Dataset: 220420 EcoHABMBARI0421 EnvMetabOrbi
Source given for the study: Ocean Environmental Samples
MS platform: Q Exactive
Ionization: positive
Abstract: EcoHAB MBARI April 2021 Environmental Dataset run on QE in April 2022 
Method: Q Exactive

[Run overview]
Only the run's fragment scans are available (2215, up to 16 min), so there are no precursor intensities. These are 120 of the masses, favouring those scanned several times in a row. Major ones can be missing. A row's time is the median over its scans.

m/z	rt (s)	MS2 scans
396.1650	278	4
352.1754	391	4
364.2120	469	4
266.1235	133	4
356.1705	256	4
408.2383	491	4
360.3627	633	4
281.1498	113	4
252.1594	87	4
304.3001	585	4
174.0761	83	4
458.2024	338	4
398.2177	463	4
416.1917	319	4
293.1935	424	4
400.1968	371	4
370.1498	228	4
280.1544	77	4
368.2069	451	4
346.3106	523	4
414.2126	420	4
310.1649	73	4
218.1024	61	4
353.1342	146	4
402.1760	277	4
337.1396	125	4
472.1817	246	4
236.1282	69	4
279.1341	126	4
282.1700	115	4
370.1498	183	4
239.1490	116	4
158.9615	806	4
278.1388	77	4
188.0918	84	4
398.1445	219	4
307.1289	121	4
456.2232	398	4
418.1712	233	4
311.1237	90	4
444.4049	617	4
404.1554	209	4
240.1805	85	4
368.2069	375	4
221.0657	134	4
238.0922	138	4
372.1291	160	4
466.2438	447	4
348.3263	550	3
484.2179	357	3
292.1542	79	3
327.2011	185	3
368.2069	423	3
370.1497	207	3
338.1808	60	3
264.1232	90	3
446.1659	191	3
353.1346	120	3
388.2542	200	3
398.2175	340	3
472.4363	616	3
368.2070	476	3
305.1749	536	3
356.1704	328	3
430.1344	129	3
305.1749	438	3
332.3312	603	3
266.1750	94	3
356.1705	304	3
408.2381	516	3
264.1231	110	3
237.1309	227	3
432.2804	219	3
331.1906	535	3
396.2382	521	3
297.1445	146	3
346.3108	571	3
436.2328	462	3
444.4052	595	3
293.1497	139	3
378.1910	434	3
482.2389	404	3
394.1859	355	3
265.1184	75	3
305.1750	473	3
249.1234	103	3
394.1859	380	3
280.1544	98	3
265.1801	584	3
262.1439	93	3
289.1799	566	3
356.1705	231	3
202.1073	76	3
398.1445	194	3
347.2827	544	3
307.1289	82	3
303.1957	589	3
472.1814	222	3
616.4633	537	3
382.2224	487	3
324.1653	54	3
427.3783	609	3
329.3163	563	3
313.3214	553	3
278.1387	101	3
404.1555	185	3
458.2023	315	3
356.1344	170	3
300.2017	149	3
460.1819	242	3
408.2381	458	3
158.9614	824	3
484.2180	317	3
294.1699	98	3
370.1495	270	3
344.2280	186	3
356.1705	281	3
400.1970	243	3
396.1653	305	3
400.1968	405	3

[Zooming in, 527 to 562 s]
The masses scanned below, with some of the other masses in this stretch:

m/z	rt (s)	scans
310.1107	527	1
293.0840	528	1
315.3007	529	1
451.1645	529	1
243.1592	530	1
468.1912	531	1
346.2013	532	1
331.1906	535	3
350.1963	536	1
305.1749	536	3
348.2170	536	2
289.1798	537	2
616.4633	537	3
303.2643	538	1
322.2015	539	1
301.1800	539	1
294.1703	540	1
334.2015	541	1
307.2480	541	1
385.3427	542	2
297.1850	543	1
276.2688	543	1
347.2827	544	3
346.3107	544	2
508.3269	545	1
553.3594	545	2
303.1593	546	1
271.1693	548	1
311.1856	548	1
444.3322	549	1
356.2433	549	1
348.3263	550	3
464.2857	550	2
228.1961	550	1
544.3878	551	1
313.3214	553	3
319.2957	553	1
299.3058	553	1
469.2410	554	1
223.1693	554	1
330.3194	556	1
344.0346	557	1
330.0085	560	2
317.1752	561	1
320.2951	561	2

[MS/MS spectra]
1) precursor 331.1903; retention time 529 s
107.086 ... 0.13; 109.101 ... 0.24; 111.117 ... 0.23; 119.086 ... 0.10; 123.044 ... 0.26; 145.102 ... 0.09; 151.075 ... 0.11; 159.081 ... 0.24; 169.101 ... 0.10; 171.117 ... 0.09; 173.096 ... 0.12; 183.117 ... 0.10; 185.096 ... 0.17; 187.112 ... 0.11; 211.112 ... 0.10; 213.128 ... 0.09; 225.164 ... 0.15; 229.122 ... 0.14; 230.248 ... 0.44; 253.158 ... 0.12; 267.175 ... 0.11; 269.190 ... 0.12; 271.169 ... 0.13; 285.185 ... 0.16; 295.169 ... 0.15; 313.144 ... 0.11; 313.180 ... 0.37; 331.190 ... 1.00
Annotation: Composition C20H27O4+; not identified further. (p = 1.00).
Annotated peaks: 107.086: C8H11+; 109.101: C8H13+; 111.117: C8H15+; 119.086: C9H11+; 123.044: C7H7O2+; 145.102: C11H13+; 151.075: C9H11O2+; 159.081: C11H11O+; 169.101: C13H13+; 171.117: C13H15+; 173.096: C12H13O+; 183.117: C14H15+; 185.096: C13H13O+; 187.112: C13H15O+; 211.112: C15H15O+; 213.128: C15H17O+; 225.164: C17H21+; 229.122: C15H17O2+; 253.158: C18H21O+; 267.175: C19H23O+; 269.190: C19H25O+; 271.169: C18H23O2+; 285.185: C19H25O2+; 295.169: C20H23O2+; 313.180: C20H25O3+; 331.190: C20H27O4+ precursor

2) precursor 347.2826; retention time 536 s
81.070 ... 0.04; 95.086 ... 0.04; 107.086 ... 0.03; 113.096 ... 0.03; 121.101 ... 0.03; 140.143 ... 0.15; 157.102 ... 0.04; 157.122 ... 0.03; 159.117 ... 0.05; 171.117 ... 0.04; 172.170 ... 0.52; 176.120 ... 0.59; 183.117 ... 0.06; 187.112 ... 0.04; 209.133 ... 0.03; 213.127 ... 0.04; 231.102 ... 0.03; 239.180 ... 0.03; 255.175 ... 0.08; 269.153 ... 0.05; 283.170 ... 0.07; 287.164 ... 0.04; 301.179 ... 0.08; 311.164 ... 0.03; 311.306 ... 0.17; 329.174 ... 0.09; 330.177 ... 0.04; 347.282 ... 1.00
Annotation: Neutral losses: HCl to 311.306. Fragments with one fitting formula: 172.170 C10H22NO+, 140.143 C9H18N+, 121.101 C9H13+, 113.096 C7H13O+, 107.086 C8H11+, 95.086 C7H11+, 81.070 C6H9+.

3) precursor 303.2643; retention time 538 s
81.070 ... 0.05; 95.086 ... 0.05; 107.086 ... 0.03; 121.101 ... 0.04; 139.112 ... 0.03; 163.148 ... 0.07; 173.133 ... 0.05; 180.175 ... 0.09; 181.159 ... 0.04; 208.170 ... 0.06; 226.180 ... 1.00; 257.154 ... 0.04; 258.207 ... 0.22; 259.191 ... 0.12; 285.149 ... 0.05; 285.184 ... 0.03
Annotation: Best ion formula, uncertain: C16H35N2O3+. (p = 0.60).
Annotated peaks: 81.070: C6H9+; 95.086: C7H11+; 163.148: C12H19+; 208.170: C13H22NO+; 226.180: C13H24NO2+; 258.207: C14H28NO3+

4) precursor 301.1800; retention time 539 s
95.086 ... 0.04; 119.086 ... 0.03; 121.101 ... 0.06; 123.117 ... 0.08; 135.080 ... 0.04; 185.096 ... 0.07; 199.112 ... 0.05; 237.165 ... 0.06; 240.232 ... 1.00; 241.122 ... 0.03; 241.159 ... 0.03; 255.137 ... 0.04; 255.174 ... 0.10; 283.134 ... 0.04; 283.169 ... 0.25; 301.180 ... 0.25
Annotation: Composition C19H25O3+; not identified further. Much of the strong signal is not assigned to this ion.

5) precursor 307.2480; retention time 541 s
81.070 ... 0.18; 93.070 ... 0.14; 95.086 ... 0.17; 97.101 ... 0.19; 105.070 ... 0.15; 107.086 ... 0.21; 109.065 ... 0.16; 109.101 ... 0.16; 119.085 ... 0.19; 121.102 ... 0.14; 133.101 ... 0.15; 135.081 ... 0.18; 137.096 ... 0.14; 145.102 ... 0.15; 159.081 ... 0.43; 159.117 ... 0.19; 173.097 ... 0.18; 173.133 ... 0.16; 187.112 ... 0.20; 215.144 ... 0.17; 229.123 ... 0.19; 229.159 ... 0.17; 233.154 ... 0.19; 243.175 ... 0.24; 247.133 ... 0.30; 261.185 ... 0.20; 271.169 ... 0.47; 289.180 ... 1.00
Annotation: Composition C16H35O5+; not identified further. This scan alone may not settle the call. Much of the strong signal is not assigned to this ion.

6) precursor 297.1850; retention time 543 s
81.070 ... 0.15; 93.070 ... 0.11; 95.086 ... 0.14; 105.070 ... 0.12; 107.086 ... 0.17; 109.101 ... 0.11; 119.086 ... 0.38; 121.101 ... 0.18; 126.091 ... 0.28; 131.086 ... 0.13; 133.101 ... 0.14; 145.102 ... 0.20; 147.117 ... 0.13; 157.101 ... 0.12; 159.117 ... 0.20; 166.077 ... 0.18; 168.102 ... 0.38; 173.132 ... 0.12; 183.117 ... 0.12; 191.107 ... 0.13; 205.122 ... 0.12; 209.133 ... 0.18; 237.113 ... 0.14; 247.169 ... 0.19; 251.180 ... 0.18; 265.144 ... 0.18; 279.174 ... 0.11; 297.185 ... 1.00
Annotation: Composition C20H25O2+; not identified further. (p = 0.91).
Annotated peaks: 81.070: C6H9+; 93.070: C7H9+; 95.086: C7H11+; 105.070: C8H9+; 107.086: C8H11+; 109.101: C8H13+; 119.086: C9H11+; 121.101: C9H13+; 131.086: C10H11+; 133.101: C10H13+; 145.102: C11H13+; 147.117: C11H15+; 157.101: C12H13+; 159.117: C12H15+; 166.077: C13H10+•; 173.132: C13H17+; 183.117: C14H15+; 191.107: C12H15O2+; 205.122: C13H17O2+; 209.133: C16H17+; 247.169: C16H23O2+; 251.180: C19H23+; 279.174: C20H23O+; 297.185: C20H25O2+ precursor

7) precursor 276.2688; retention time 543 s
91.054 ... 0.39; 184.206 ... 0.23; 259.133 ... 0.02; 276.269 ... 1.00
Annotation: Likely Benzyl-dimethyl-decylammonium, CCCCCCCCCC[N+](C)(C)Cc1ccccc1 or a close isomer (C19H34N, [M]+). (p = 0.73). Class: Benzene and substituted derivatives.
Annotated peaks: 91.054: C7H7+; 184.206: C12H26N+; 276.269: C19H34N+ precursor

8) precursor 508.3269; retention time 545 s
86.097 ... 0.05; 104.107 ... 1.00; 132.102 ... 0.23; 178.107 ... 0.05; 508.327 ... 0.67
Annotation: Likely CCC=CCC=CCC=CCC=CCC=CCC(=O)OCC(O)COC(OCC[N+](C)(C)C)C(=O)[O-] or a close isomer (C28H45NO7, [M+H]+). (p = 0.71).
Annotated peaks: 86.097: C5H12N+; 104.107: C5H14NO+; 132.102: C6H14NO2+; 178.107: C7H16NO4+; 508.327: C28H46NO7+ precursor

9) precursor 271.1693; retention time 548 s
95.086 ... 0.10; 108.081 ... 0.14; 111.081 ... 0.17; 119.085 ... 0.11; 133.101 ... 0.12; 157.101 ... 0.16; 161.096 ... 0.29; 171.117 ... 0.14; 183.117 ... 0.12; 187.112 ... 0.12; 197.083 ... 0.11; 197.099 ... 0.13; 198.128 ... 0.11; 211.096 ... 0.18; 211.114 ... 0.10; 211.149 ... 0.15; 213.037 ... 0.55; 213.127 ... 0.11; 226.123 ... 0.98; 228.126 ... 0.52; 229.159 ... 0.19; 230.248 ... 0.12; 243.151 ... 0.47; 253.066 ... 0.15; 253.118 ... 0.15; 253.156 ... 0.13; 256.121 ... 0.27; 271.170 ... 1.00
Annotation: Composition C18H23O2+; not identified further. This scan alone may not settle the call.

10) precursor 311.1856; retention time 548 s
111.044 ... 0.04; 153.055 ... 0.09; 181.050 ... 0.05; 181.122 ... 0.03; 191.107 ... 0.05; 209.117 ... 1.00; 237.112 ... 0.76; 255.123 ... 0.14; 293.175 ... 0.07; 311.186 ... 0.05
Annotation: Best ion formula, uncertain: C17H27O5+. (p = 0.83).
Annotated peaks: 153.055: C8H9O3+; 181.050: C9H9O4+; 191.107: C12H15O2+; 209.117: C12H17O3+; 237.112: C13H17O4+; 255.123: C13H19O5+; 293.175: C17H25O4+; 311.186: C17H27O5+ precursor

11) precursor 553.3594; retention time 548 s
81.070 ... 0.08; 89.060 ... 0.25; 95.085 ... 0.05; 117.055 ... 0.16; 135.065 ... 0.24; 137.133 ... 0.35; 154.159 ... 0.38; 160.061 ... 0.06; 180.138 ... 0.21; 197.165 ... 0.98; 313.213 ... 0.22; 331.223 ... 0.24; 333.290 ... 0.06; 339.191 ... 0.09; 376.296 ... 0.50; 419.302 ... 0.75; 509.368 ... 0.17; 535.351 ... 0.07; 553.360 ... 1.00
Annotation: Candidate ion formulas, none certain: C28H49N4O7+ 0.70. If right, neutral C28H48N4O7, [M+H]+. Assuming C28H49N4O7+: fragment formulas: 535.351 C28H47N4O6+, 376.296 C22H38N3O2+, 339.191 C17H27N2O5+, 333.290 C21H37N2O+, 331.223 C16H31N2O5+, 313.213 C16H29N2O4+, 197.165 C11H21N2O+, 180.138 C11H18NO+, 160.061 C6H10NO4+, 154.159 C10H20N+, 137.133 C10H17+, 135.065 C5H11O4+, 117.055 C5H9O3+, 95.085 C7H11+, 81.070 C6H9+.

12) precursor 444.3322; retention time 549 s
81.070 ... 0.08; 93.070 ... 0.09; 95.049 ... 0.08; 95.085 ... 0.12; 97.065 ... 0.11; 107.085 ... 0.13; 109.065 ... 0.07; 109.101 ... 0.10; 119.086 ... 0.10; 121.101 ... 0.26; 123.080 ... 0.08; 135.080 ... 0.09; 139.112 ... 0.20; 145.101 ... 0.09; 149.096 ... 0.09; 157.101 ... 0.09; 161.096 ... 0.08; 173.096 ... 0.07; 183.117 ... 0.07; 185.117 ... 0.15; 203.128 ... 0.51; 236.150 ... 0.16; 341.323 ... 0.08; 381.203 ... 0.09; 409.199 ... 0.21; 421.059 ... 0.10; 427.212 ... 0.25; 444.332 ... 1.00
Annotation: Likely formula C24H45NO6 ([M+H]+, ion C24H46NO6+). (p = 0.81).
Annotated peaks: 81.070: C6H9+; 93.070: C7H9+; 95.049: C6H7O+; 95.085: C7H11+; 97.065: C6H9O+; 107.085: C8H11+; 109.065: C7H9O+; 109.101: C8H13+; 119.086: C9H11+; 121.101: C9H13+; 123.080: C8H11O+; 135.080: C9H11O+; 139.112: C9H15O+; 145.101: C11H13+; 149.096: C10H13O+; 157.101: C12H13+; 161.096: C11H13O+; 173.096: C12H13O+; 183.117: C14H15+; 185.117: C10H17O3+; 203.128: C10H19O4+; 236.150: C10H22NO5+; 444.332: C24H46NO6+ precursor

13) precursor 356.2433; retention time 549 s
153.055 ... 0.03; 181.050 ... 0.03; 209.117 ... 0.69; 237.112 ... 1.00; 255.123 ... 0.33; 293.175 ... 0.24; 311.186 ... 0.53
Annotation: Likely formula C19H30O5 ([M+NH4]+, ion C19H34NO5+). (p = 0.87).
Annotated peaks: 209.117: C12H17O3+; 255.123: C13H19O5+; 293.175: C17H25O4+; 311.186: C17H27O5+

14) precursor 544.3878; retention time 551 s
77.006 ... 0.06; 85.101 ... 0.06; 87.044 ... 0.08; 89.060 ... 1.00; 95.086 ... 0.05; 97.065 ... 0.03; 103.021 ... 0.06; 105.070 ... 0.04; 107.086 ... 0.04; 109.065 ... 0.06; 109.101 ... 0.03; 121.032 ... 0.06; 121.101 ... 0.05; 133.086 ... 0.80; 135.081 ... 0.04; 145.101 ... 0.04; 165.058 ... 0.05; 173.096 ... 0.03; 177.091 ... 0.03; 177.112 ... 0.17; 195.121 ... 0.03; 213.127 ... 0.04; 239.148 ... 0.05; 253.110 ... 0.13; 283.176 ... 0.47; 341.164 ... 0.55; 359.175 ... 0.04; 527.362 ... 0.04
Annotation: Fragments with one fitting formula: 133.086 C6H13O3+, 109.065 C7H9O+, 95.086 C7H11+, 89.060 C4H9O2+, 87.044 C4H7O2+, 85.101 C6H13+. Commonly read as 133.086 (polyethylene glycol unit), 89.060 (polyethylene glycol unit), though other structures fit.

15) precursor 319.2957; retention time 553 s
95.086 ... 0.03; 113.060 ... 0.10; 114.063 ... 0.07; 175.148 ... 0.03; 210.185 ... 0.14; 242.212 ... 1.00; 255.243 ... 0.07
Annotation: Best ion formula, uncertain: C17H39N2O3+. Another ion of the same compound would help confirm this. (p = 0.72).
Annotated peaks: 113.060: C6H9O2+; 242.212: C14H28NO2+; 255.243: C15H31N2O+

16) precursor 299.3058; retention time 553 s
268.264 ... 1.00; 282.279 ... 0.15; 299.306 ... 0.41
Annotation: Tentatively N-[3-(methylamino)propyl]tetradecanamide, CCCCCCCCCCCCCC(=O)NCCCNC or a related isomer (C18H38N2O, [M+H]+). (p = 0.51).
Annotated peaks: 268.264: C17H34NO+; 282.279: C18H36NO+; 299.306: C18H39N2O+ precursor

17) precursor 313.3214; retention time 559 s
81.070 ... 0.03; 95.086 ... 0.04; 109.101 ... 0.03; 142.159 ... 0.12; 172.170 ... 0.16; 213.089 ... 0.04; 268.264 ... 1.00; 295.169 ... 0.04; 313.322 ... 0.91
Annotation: Tentatively N-[3-(dimethylamino)propyl]tetradecanamide, CCCCCCCCCCCCCC(=O)NCCCN(C)C or a related isomer (C19H40N2O, [M+H]+). (p = 0.60). Class: Fatty Acyls.
Annotated peaks: 95.086: C7H11+; 142.159: C9H20N+; 172.170: C10H22NO+; 268.264: C17H34NO+; 313.322: C19H41N2O+ precursor

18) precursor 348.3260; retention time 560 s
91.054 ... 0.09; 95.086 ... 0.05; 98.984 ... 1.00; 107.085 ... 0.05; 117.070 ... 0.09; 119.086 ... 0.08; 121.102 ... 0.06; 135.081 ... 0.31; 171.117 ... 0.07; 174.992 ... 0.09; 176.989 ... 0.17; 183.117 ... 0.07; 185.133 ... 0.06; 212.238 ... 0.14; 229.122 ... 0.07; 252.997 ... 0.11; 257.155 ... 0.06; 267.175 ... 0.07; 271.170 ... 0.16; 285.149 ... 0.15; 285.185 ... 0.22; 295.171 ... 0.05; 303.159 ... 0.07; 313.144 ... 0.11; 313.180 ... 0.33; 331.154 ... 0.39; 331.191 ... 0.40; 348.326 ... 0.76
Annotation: Best ion formula, uncertain: C23H42NO+. This scan alone may not settle the call. Much of the strong signal is not assigned to this ion.

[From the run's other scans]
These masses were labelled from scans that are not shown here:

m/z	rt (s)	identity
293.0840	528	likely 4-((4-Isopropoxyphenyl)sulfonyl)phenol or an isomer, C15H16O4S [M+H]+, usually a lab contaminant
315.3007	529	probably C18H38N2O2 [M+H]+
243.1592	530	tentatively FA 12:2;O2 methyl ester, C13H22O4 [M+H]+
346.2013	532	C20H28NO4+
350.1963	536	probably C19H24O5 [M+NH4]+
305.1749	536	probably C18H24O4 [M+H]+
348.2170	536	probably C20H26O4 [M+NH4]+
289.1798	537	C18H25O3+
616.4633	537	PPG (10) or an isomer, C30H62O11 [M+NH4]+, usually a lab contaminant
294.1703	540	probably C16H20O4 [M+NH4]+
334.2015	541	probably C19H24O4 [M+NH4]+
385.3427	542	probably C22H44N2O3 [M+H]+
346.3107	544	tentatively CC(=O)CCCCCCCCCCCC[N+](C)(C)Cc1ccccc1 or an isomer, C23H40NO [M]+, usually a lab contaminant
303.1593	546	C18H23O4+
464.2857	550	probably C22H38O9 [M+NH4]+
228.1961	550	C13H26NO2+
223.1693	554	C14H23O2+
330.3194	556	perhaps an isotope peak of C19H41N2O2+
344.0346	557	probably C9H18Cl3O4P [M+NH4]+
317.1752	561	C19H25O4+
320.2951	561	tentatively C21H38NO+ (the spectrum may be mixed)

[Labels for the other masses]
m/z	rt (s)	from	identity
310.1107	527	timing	probably [M+NH4]+ of the molecule that gives 293.0840 (likely 4-((4-Isopropoxyphenyl)sulfonyl)phenol or an isomer), usually a lab contaminant
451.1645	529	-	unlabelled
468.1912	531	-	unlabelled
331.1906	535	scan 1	C20H27O4+
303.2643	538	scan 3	tentatively C16H35N2O3+
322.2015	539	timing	probably [M+NH4]+ of the molecule that gives 305.1749 (C18H24O4)
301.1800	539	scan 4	probably C19H25O3+ (the spectrum may be mixed)
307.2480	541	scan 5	probably C16H35O5+ (the spectrum may be mixed)
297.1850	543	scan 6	C20H25O2+
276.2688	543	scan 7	likely Benzyl-dimethyl-decylammonium or an isomer, C19H34N [M]+, usually a lab contaminant
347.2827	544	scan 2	unlabelled
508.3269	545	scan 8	likely CCC=CCC=CCC=CCC=CCC=CCC(=O)OCC(O)COC(OCC[N+](C)(C)C)C(=O)[O-] or an isomer, C28H45NO7 [M+H]+
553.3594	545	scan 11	unlabelled
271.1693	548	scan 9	probably C18H23O2+
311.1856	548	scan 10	tentatively C17H27O5+
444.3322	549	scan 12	probably C24H45NO6 [M+H]+
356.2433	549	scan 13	probably C19H30O5 [M+NH4]+
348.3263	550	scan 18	tentatively C23H42NO+ (the spectrum may be mixed)
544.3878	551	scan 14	unlabelled
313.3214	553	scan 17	tentatively N-[3-(dimethylamino)propyl]tetradecanamide or an isomer, C19H40N2O [M+H]+, usually a lab contaminant
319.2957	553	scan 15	tentatively C17H39N2O3+
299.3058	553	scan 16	tentatively N-[3-(methylamino)propyl]tetradecanamide or an isomer, C18H38N2O [M+H]+, usually a lab contaminant
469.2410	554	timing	probably [M+Na]+ of the molecule that gives 464.2857 (C22H38O9)
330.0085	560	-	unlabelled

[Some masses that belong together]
- At 528 s, 2 masses probably come from one molecule, likely 4-((4-Isopropoxyphenyl)sulfonyl)phenol or an isomer (C15H16O4S), usually a lab contaminant: 293.0840 [M+H]+ and 310.1107 [M+NH4]+.
- At 536 s, 2 masses probably come from one molecule, C18H24O4: 305.1749 [M+H]+ and 322.2015 [M+NH4]+.
- At 550 s, 2 masses probably come from one molecule, C22H38O9: 464.2857 [M+NH4]+ and 469.2410 [M+Na]+.